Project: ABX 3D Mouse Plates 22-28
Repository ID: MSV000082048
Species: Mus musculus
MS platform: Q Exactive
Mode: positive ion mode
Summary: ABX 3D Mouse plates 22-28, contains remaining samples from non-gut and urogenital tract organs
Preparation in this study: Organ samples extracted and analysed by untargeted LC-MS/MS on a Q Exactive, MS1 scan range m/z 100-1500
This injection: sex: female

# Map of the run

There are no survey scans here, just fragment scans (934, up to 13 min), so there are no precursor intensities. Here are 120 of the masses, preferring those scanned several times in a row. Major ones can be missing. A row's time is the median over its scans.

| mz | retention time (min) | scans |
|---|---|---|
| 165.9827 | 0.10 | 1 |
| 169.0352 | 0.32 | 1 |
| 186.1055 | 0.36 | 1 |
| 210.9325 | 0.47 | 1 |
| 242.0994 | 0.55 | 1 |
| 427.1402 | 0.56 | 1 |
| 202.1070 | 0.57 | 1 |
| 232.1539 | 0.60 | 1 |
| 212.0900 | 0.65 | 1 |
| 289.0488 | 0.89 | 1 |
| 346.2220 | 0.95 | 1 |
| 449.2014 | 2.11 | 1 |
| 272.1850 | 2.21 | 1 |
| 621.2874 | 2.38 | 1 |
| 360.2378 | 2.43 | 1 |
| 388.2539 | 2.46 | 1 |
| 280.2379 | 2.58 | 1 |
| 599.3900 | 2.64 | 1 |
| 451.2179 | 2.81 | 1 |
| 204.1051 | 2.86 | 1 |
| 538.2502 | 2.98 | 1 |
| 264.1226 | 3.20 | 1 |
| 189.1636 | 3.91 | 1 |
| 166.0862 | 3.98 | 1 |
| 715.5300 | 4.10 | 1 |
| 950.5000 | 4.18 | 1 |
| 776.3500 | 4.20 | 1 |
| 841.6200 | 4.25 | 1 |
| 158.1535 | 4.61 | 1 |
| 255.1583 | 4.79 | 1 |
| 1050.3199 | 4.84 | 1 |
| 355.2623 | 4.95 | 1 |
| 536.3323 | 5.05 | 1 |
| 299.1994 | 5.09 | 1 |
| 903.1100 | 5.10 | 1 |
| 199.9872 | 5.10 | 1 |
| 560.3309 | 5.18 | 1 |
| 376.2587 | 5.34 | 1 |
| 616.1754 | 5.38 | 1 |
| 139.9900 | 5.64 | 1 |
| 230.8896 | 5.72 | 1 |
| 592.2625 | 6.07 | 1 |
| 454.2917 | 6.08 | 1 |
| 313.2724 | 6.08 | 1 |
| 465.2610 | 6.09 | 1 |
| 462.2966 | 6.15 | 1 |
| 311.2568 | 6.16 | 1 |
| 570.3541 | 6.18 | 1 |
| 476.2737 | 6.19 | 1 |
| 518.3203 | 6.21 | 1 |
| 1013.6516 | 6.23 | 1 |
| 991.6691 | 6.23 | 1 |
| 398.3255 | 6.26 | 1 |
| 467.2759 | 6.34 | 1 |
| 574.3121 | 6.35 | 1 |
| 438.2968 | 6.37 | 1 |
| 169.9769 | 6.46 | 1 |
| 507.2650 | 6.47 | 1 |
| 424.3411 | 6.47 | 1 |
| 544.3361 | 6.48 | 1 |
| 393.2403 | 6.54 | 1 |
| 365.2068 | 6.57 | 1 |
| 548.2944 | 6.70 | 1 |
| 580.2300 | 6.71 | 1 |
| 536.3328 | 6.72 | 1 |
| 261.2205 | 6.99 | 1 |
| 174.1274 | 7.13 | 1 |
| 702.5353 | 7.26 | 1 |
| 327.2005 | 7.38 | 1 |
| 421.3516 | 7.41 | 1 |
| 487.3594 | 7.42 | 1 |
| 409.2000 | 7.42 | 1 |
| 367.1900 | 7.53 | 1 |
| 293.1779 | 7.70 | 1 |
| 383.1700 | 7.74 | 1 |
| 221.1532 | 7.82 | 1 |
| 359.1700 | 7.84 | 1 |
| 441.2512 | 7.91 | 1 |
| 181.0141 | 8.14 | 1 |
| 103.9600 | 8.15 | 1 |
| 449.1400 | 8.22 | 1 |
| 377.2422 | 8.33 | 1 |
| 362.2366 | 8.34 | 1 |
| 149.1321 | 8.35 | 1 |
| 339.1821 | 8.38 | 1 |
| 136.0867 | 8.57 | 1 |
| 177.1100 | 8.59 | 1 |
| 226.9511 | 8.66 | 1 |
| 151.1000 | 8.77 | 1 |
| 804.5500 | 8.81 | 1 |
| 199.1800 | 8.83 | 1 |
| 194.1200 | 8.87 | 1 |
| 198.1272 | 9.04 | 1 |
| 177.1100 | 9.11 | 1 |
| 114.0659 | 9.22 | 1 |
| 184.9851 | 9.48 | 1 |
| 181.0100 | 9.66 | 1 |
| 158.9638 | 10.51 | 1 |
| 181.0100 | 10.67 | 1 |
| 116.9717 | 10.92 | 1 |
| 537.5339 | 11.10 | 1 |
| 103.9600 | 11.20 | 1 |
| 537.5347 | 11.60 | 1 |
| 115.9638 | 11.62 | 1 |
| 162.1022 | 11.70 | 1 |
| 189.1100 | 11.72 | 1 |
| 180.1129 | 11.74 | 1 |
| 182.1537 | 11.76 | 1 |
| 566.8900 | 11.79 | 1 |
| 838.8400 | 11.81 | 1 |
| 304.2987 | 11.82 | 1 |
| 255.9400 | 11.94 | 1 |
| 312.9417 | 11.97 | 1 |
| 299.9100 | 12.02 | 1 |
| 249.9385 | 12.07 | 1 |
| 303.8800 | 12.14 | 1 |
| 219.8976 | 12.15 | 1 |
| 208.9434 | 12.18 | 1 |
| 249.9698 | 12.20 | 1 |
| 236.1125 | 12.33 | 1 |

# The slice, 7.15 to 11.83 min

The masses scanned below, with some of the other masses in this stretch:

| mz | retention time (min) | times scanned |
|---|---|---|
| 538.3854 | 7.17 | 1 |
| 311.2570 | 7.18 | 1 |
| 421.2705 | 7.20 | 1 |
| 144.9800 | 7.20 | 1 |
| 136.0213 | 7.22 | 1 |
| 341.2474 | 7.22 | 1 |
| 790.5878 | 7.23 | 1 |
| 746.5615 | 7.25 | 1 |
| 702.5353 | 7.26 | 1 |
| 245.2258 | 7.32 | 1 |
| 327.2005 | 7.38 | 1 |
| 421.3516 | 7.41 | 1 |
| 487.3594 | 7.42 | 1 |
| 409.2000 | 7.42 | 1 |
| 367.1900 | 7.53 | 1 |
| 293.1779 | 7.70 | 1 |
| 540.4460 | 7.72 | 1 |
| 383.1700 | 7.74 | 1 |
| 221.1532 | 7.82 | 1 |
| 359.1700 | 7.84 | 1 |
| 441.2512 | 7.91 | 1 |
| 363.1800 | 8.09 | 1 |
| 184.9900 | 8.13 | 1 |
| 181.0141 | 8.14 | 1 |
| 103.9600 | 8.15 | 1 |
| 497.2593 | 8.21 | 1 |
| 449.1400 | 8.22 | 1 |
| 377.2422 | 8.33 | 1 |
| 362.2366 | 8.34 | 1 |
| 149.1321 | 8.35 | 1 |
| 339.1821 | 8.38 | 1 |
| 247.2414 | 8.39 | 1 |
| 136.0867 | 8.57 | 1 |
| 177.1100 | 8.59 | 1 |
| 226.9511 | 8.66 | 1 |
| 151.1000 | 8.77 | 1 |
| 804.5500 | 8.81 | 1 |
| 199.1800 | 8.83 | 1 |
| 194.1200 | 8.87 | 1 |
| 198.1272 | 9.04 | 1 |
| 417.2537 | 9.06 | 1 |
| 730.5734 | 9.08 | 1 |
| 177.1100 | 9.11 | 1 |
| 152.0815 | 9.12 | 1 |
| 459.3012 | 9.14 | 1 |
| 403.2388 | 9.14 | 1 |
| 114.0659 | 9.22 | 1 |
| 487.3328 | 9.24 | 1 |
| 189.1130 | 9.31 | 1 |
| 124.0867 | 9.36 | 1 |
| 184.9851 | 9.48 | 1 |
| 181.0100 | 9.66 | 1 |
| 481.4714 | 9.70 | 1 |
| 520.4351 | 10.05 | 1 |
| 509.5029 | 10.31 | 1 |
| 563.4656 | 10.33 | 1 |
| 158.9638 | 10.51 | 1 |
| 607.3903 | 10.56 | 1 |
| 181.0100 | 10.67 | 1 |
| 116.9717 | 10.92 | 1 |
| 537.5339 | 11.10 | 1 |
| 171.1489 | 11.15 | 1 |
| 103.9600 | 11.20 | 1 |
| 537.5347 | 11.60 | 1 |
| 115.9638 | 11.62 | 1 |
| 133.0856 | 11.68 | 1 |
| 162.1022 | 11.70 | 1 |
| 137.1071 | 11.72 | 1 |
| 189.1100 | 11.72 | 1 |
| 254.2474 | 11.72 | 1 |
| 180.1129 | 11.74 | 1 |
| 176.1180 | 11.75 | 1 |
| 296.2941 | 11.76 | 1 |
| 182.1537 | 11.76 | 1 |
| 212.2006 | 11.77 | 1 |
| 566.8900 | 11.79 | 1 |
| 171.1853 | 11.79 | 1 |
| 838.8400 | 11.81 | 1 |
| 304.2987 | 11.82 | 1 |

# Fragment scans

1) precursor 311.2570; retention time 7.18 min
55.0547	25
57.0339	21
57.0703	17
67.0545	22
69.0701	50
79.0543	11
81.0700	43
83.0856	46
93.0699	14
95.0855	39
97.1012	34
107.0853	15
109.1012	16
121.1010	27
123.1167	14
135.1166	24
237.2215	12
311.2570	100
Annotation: Peaks explained: 95.0855 C7H11+, 83.0856 C6H11+, 81.0700 C6H9+, 69.0701 C5H9+. Tentatively the lipid MG 16:1 (C19H36O4, [M+H-H2O]+).

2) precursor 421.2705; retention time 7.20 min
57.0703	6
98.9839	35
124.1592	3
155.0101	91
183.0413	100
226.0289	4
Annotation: Ion formula probably C21H42O6P+.

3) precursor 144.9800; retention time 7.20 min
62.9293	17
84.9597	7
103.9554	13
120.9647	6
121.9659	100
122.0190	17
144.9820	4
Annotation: Likely inorganic or metal-containing ion.

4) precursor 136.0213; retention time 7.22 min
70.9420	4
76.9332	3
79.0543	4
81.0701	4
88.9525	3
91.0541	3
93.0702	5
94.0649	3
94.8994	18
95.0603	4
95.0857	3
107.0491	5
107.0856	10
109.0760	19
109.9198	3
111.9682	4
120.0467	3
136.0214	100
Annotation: Likely inorganic or metal-containing ion. A better scan would help confirm this.

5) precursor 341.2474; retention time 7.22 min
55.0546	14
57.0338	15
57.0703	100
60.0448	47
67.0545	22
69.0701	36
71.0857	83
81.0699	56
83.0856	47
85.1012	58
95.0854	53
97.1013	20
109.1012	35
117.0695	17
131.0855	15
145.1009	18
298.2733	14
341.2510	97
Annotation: Fragment formulas: 95.0854 C7H11+, 85.1012 C6H13+, 83.0856 C6H11+, 81.0699 C6H9+, 71.0857 C5H11+, 57.0703 C4H9+. Ion formula probably C23H33O2+.

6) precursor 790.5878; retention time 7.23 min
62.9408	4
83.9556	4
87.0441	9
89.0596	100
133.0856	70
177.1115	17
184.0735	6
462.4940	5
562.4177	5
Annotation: Peaks explained: 133.0856 C6H13O3+, 89.0596 C4H9O2+. Ion formula probably C39H84NO14+.
Structure candidates for C39H80O14 [M+NH4]+, most likely first: CCCCCCCCCCCCCOCCOCCOCCOCCOCCOCCOCCOCCOCCOCCOCCOCCOCCO 0.47; other 0.53

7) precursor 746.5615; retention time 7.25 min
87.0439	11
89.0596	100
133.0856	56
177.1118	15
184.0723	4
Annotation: Assigned ions: 177.1118 C8H17O4+, 133.0856 C6H13O3+, 89.0596 C4H9O2+, 87.0439 C4H7O2+. C37H80NO13+; most likely C37H76O13 as [M+NH4]+. No structure assigned. Likely class: Organooxygen compounds.
Structure candidates for C37H76O13 [M+NH4]+, most likely first: CCCCCCCCCCCCCOCCOCCOCCOCCOCCOCCOCCOCCOCCOCCOCCOCCO 0.46; CC(C)CCCCCCCCCCOCCOCCOCCOCCOCCOCCOCCOCCOCCOCCOCCOCCO 0.04; other 0.50

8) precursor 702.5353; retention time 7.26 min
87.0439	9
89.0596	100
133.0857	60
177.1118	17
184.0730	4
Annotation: Peaks explained: 177.1118 C8H17O4+, 133.0857 C6H13O3+, 89.0596 C4H9O2+. C35H76NO12+; most likely C35H72O12 as [M+NH4]+. No structure assigned. Likely class: Organooxygen compounds.
Structure candidates for C35H72O12 [M+NH4]+, most likely first: CCCCCCCCCCCCCOCCOCCOCCOCCOCCOCCOCCOCCOCCOCCOCCO 0.46; CC(C)CCCCCCCCCCOCCOCCOCCOCCOCCOCCOCCOCCOCCOCCOCCO 0.04; other 0.50

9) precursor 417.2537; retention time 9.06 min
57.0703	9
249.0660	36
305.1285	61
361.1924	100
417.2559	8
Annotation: C25H38O3P+; most likely C25H37O3P as [M+H]+. No structure assigned. Likely class: Benzene and substituted derivatives.
Structure candidates for C25H37O3P [M+H]+, most likely first: CC(C)(C)c1ccc(OP(C)(=O)Oc2ccc(C(C)(C)C)cc2C(C)(C)C)cc1 (in silico) 0.08; Cc1ccc(OP(O)Oc2ccc(C(C)(C)C)cc2C(C)(C)C)c(C(C)(C)C)c1 0.05; Cc1cc(C(C)(C)C)ccc1OP(O)Oc1ccc(C(C)(C)C)cc1C(C)(C)C 0.04; other 0.83

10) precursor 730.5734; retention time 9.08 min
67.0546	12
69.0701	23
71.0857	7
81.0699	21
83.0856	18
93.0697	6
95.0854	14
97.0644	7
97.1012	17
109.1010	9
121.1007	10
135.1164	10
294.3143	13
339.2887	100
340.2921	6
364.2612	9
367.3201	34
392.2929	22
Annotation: Fragments: 367.3201 C23H43O3+, 339.2887 C21H39O3+, 69.0701 C5H9+. The ion is C41H81NO7P+.

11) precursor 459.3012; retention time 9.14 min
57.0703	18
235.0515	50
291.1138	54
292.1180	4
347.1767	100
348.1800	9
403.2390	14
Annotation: Fragment formulas: 347.1767 C20H28O3P+, 291.1138 C16H20O3P+. C28H44O3P+; most likely C28H43O3P as [M+H]+. No structure assigned. Likely class: Benzene and substituted derivatives.
Structure candidates for C28H43O3P [M+H]+, most likely first: bis(2,4-ditert-butylphenyl) hydrogen phosphite, CC(C)(C)c1ccc(OP(O)Oc2ccc(C(C)(C)C)cc2C(C)(C)C)c(C(C)(C)C)c1 0.49; bis(3,5-ditert-butylphenyl) hydrogen phosphite, CC(C)(C)c1cc(OP(O)Oc2cc(C(C)(C)C)cc(C(C)(C)C)c2)cc(C(C)(C)C)c1 0.03; bis(3,4-ditert-butylphenyl) hydrogen phosphite, CC(C)(C)c1ccc(OP(O)Oc2ccc(C(C)(C)C)c(C(C)(C)C)c2)cc1C(C)(C)C 0.03; other 0.45

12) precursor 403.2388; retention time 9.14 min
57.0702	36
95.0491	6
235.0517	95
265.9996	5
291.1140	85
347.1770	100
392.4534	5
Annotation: Assigned ions: 347.1770 C20H28O3P+, 291.1140 C16H20O3P+, 235.0517 C12H12O3P+, 57.0702 C4H9+. C24H36O3P+; most likely C24H35O3P as [M+H]+. No structure assigned. Likely class: Benzene and substituted derivatives.
Structure candidates for C24H35O3P [M+H]+, most likely first: CC(C)(C)c1ccc(OP(O)Oc2ccc(C(C)(C)C)cc2C(C)(C)C)cc1 0.12; CC(C)(C)c1ccc(OP(O)Oc2ccccc2C(C)(C)C)c(C(C)(C)C)c1 0.09; CCCCOP(Oc1ccc(C(C)(C)C)cc1)Oc1ccc(C(C)(C)C)cc1 (in silico) 0.04; other 0.75

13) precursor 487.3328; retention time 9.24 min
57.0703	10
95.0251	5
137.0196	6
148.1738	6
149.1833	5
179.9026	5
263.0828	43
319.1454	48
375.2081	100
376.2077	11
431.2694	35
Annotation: Fragment formulas: 375.2081 C22H32O3P+, 319.1454 C18H24O3P+. C30H48O3P+; most likely C30H47O3P as [M+H]+. No structure assigned. Likely class: Benzene and substituted derivatives.
Structure candidates for C30H47O3P [M+H]+, most likely first: CCP(=O)(Oc1ccc(C(C)(C)C)cc1C(C)(C)C)Oc1ccc(C(C)(C)C)cc1C(C)(C)C (in silico) 0.08; bis(2,4-ditert-butyl-6-methylphenyl) hydrogen phosphite, Cc1cc(C(C)(C)C)cc(C(C)(C)C)c1OP(O)Oc1c(C)cc(C(C)(C)C)cc1C(C)(C)C 0.06; bis(2,4-ditert-butylphenyl) ethyl phosphite, CCOP(Oc1ccc(C(C)(C)C)cc1C(C)(C)C)Oc1ccc(C(C)(C)C)cc1C(C)(C)C 0.04; bis(2,6-ditert-butyl-4-methylphenyl) hydrogen phosphite, Cc1cc(C(C)(C)C)c(OP(O)Oc2c(C(C)(C)C)cc(C)cc2C(C)(C)C)c(C(C)(C)C)c1 0.04; other 0.78

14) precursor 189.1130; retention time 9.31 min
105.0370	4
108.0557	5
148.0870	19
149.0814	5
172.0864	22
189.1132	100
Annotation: Assigned ions: 172.0864 C10H10N3+, 148.0870 C8H10N3+. The ion is C10H13N4+.

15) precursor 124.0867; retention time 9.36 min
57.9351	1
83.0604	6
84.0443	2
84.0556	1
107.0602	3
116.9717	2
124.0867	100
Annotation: Assigned ions: 107.0602 C6H7N2+, 84.0556 C3H6N3+, 83.0604 C4H7N2+. The ion is C6H10N3+. Likely class: Diazines.

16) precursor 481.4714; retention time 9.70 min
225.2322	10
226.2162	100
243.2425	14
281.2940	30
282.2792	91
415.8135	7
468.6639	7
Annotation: Peaks explained: 282.2792 C18H36NO+, 226.2162 C14H28NO+. C30H61N2O2+; most likely C30H60N2O2 as [M+H]+. No structure assigned.
Structure candidates for C30H60N2O2 [M+H]+, most likely first: CCCCCCCCCCCCCCCC(=O)NCCNC(=O)CCCCCCCCCCC (in silico) 0.18; other 0.82

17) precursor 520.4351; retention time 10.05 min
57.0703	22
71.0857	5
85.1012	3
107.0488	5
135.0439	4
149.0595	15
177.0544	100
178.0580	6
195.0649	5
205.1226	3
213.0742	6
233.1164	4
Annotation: Assigned ions: 177.0544 C10H9O3+, 149.0595 C9H9O2+, 107.0488 C7H7O+, 57.0703 C4H9+. C32H58NO4+; most likely C32H54O4 as [M+NH4]+. No structure assigned.

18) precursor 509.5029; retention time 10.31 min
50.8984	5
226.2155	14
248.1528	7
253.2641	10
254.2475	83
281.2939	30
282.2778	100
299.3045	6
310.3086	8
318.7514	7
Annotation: Peaks explained: 282.2778 C18H36NO+, 281.2939 C18H37N2+, 254.2475 C16H32NO+, 226.2155 C14H28NO+. C32H65N2O2+; most likely C32H64N2O2 as [M+H]+. No structure assigned. Likely class: Fatty Acyls.
Structure candidates for C32H64N2O2 [M+H]+, most likely first: N-[2-(tetradecanoylamino)ethyl]hexadecanamide, CCCCCCCCCCCCCCCC(=O)NCCNC(=O)CCCCCCCCCCCCC 0.50; other 0.50

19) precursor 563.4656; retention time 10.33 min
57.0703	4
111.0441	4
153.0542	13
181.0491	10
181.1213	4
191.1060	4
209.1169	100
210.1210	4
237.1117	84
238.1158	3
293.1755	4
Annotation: Peaks explained: 237.1117 C13H17O4+, 209.1169 C12H17O3+, 181.0491 C9H9O4+, 153.0542 C8H9O3+. The ion is C35H63O5+.

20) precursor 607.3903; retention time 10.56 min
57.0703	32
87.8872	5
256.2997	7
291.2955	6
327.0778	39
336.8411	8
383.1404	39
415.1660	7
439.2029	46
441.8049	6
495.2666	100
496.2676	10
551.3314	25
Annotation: Assigned ions: 495.2666 C30H40O4P+, 439.2029 C26H32O4P+. C38H56O4P+; most likely C38H55O4P as [M+H]+. No structure assigned. Likely class: Organic phosphoric acids and derivatives.
Structure candidates for C38H55O4P [M+H]+, most likely first: CC(C)(C)c1ccc(OP(=O)(Oc2ccc(C(C)(C)C)cc2C(C)(C)C)Oc2ccc(C(C)(C)C)cc2C(C)(C)C)cc1 (in silico) 0.15; (2-tert-butylphenyl) bis(2,4-ditert-butylphenyl) phosphate, CC(C)(C)c1ccc(OP(=O)(Oc2ccccc2C(C)(C)C)Oc2ccc(C(C)(C)C)cc2C(C)(C)C)c(C(C)(C)C)c1 0.14; other 0.71

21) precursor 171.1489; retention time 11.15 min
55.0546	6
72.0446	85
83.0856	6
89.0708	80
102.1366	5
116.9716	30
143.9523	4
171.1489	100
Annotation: Fragments: 89.0708 C3H9N2O+, 72.0446 C3H6NO+. C9H19N2O+; most likely C9H18N2O as [M+H]+. No structure assigned.
Structure candidates for C9H18N2O [M+H]+, most likely first: 3-Cyclohexyl-1,1-dimethylurea, CN(C)C(=O)NC1CCCCC1 0.42; other 0.58

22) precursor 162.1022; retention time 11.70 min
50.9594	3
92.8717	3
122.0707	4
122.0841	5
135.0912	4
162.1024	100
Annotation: C9H12N3+; most likely C9H11N3 as [M+H]+. No structure assigned.
Structure candidates for C9H11N3 [M+H]+, most likely first: 2-[(4,6-dimethyl-2-pyridinyl)amino]acetonitrile, Cc1cc(C)nc(NCC#N)c1 0.33; N#CCc1ncn2c1CCCC2 0.03; other 0.64

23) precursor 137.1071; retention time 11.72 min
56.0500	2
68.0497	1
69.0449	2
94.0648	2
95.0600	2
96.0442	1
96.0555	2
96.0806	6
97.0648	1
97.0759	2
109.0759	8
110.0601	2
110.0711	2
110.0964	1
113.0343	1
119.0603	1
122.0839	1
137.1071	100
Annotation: Fragment formulas: 109.0759 C6H9N2+, 97.0759 C5H9N2+, 96.0806 C6H10N+. The ion is C8H13N2+.

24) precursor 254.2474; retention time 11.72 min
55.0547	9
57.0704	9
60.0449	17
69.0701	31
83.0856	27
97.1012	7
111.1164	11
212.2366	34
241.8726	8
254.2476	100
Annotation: Fragments: 212.2366 C14H30N+, 69.0701 C5H9+. The ion is C16H32NO+.

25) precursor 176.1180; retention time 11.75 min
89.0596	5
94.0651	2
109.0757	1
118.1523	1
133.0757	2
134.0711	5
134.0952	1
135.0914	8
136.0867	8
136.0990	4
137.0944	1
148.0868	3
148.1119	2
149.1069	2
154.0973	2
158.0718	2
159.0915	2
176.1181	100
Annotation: Assigned product ions: 136.0867 C7H10N3+, 135.0914 C8H11N2+. The ion is C10H14N3+.

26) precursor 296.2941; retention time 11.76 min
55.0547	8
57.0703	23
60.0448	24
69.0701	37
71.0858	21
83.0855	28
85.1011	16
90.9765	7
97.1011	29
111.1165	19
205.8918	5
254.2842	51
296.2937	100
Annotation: Peaks explained: 254.2842 C17H36N+, 97.1011 C7H13+, 83.0855 C6H11+, 69.0701 C5H9+, 60.0448 C2H6NO+, 57.0703 C4H9+. The ion is C19H38NO+.

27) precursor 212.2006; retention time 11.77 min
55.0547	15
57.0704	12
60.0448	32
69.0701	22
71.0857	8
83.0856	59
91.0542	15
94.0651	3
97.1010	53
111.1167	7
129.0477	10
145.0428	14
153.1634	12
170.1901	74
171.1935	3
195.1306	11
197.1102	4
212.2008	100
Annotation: Peaks explained: 170.1901 C11H24N+, 97.1010 C7H13+, 83.0856 C6H11+, 60.0448 C2H6NO+. The ion is C13H26NO+.

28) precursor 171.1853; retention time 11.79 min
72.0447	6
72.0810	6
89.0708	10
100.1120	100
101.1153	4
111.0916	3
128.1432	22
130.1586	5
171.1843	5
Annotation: Fragment formulas: 128.1432 C8H18N+, 100.1120 C6H14N+, 72.0810 C4H10N+. The ion is C10H23N2+.

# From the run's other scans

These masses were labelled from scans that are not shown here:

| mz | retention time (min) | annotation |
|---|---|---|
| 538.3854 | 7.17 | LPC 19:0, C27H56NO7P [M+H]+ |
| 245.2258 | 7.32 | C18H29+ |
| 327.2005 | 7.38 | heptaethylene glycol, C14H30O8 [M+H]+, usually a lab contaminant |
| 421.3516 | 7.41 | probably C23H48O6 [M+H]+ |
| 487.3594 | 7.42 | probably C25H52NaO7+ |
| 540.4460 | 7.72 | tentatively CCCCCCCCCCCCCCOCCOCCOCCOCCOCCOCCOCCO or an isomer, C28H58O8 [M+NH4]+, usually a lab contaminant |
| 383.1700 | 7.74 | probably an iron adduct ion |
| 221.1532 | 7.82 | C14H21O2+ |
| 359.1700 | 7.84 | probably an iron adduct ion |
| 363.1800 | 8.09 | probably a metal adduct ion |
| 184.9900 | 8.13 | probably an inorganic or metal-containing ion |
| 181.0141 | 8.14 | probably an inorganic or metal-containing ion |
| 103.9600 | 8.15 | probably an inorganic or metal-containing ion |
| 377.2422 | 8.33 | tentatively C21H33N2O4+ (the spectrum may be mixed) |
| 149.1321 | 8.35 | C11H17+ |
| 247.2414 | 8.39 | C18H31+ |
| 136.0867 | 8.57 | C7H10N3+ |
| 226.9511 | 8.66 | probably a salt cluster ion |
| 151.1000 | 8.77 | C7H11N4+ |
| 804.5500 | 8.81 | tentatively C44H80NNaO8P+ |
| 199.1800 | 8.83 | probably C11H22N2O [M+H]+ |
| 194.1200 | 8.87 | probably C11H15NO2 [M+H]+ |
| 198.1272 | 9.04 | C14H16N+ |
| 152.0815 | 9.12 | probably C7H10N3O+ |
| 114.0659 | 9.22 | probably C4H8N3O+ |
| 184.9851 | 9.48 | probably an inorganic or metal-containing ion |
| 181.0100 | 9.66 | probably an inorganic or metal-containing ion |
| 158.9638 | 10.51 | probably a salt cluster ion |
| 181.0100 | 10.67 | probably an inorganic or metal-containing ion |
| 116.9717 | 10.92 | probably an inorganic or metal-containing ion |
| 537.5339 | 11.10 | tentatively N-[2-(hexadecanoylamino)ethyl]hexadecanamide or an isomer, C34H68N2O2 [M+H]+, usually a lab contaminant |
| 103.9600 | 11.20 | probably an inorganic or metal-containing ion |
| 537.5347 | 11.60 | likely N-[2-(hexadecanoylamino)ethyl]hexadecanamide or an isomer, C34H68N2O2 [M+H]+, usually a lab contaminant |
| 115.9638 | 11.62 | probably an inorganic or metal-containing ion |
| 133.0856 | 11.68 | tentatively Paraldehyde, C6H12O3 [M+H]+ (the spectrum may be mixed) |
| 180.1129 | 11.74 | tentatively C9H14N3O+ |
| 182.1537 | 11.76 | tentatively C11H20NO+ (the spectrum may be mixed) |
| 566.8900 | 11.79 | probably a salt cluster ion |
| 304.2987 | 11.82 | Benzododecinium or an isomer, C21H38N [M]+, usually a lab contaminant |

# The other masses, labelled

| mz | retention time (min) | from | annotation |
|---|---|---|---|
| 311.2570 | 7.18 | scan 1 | tentatively MG 16:1, C19H36O4 [M+H-H2O]+ |
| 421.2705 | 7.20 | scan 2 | tentatively C21H42O6P+ |
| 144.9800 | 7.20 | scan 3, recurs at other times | probably an inorganic or metal-containing ion (perhaps background, or a peak's tail) |
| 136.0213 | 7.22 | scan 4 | probably an inorganic or metal-containing ion |
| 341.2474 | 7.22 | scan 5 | tentatively C23H33O2+ |
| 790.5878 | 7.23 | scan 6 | tentatively C39H84NO14+ |
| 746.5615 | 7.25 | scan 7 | probably C37H76O13 [M+NH4]+ |
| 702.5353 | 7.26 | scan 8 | probably C35H72O12 [M+NH4]+ |
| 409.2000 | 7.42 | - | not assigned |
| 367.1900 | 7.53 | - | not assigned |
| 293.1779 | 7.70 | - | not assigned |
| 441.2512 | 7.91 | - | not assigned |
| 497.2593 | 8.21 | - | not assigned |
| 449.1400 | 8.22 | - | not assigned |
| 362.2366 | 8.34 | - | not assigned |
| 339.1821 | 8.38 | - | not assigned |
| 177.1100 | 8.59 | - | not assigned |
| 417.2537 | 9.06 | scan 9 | probably C25H37O3P [M+H]+ |
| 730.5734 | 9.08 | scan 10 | C41H81NO7P+ |
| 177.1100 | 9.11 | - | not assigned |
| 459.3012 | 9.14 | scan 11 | probably C28H43O3P [M+H]+ |
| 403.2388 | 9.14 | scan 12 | probably C24H35O3P [M+H]+ |
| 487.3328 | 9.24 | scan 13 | probably C30H47O3P [M+H]+ |
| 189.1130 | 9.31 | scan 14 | C10H13N4+ |
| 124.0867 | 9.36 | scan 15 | C6H10N3+ |
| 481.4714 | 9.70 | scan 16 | probably C30H60N2O2 [M+H]+ |
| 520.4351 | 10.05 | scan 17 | probably C32H54O4 [M+NH4]+ |
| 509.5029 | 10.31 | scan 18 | probably C32H64N2O2 [M+H]+ |
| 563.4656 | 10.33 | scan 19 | C35H63O5+ |
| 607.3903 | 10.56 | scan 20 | probably C38H55O4P [M+H]+ |
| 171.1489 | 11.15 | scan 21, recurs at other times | probably C9H18N2O [M+H]+ (perhaps background, or a peak's tail) |
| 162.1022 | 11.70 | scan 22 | probably C9H11N3 [M+H]+ |
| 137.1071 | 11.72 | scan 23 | C8H13N2+ |
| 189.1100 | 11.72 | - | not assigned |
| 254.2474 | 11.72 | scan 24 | C16H32NO+ |
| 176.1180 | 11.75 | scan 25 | C10H14N3+ |
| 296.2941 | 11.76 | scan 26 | C19H38NO+ |
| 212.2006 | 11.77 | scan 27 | C13H26NO+ |
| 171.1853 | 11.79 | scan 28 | C10H23N2+ |
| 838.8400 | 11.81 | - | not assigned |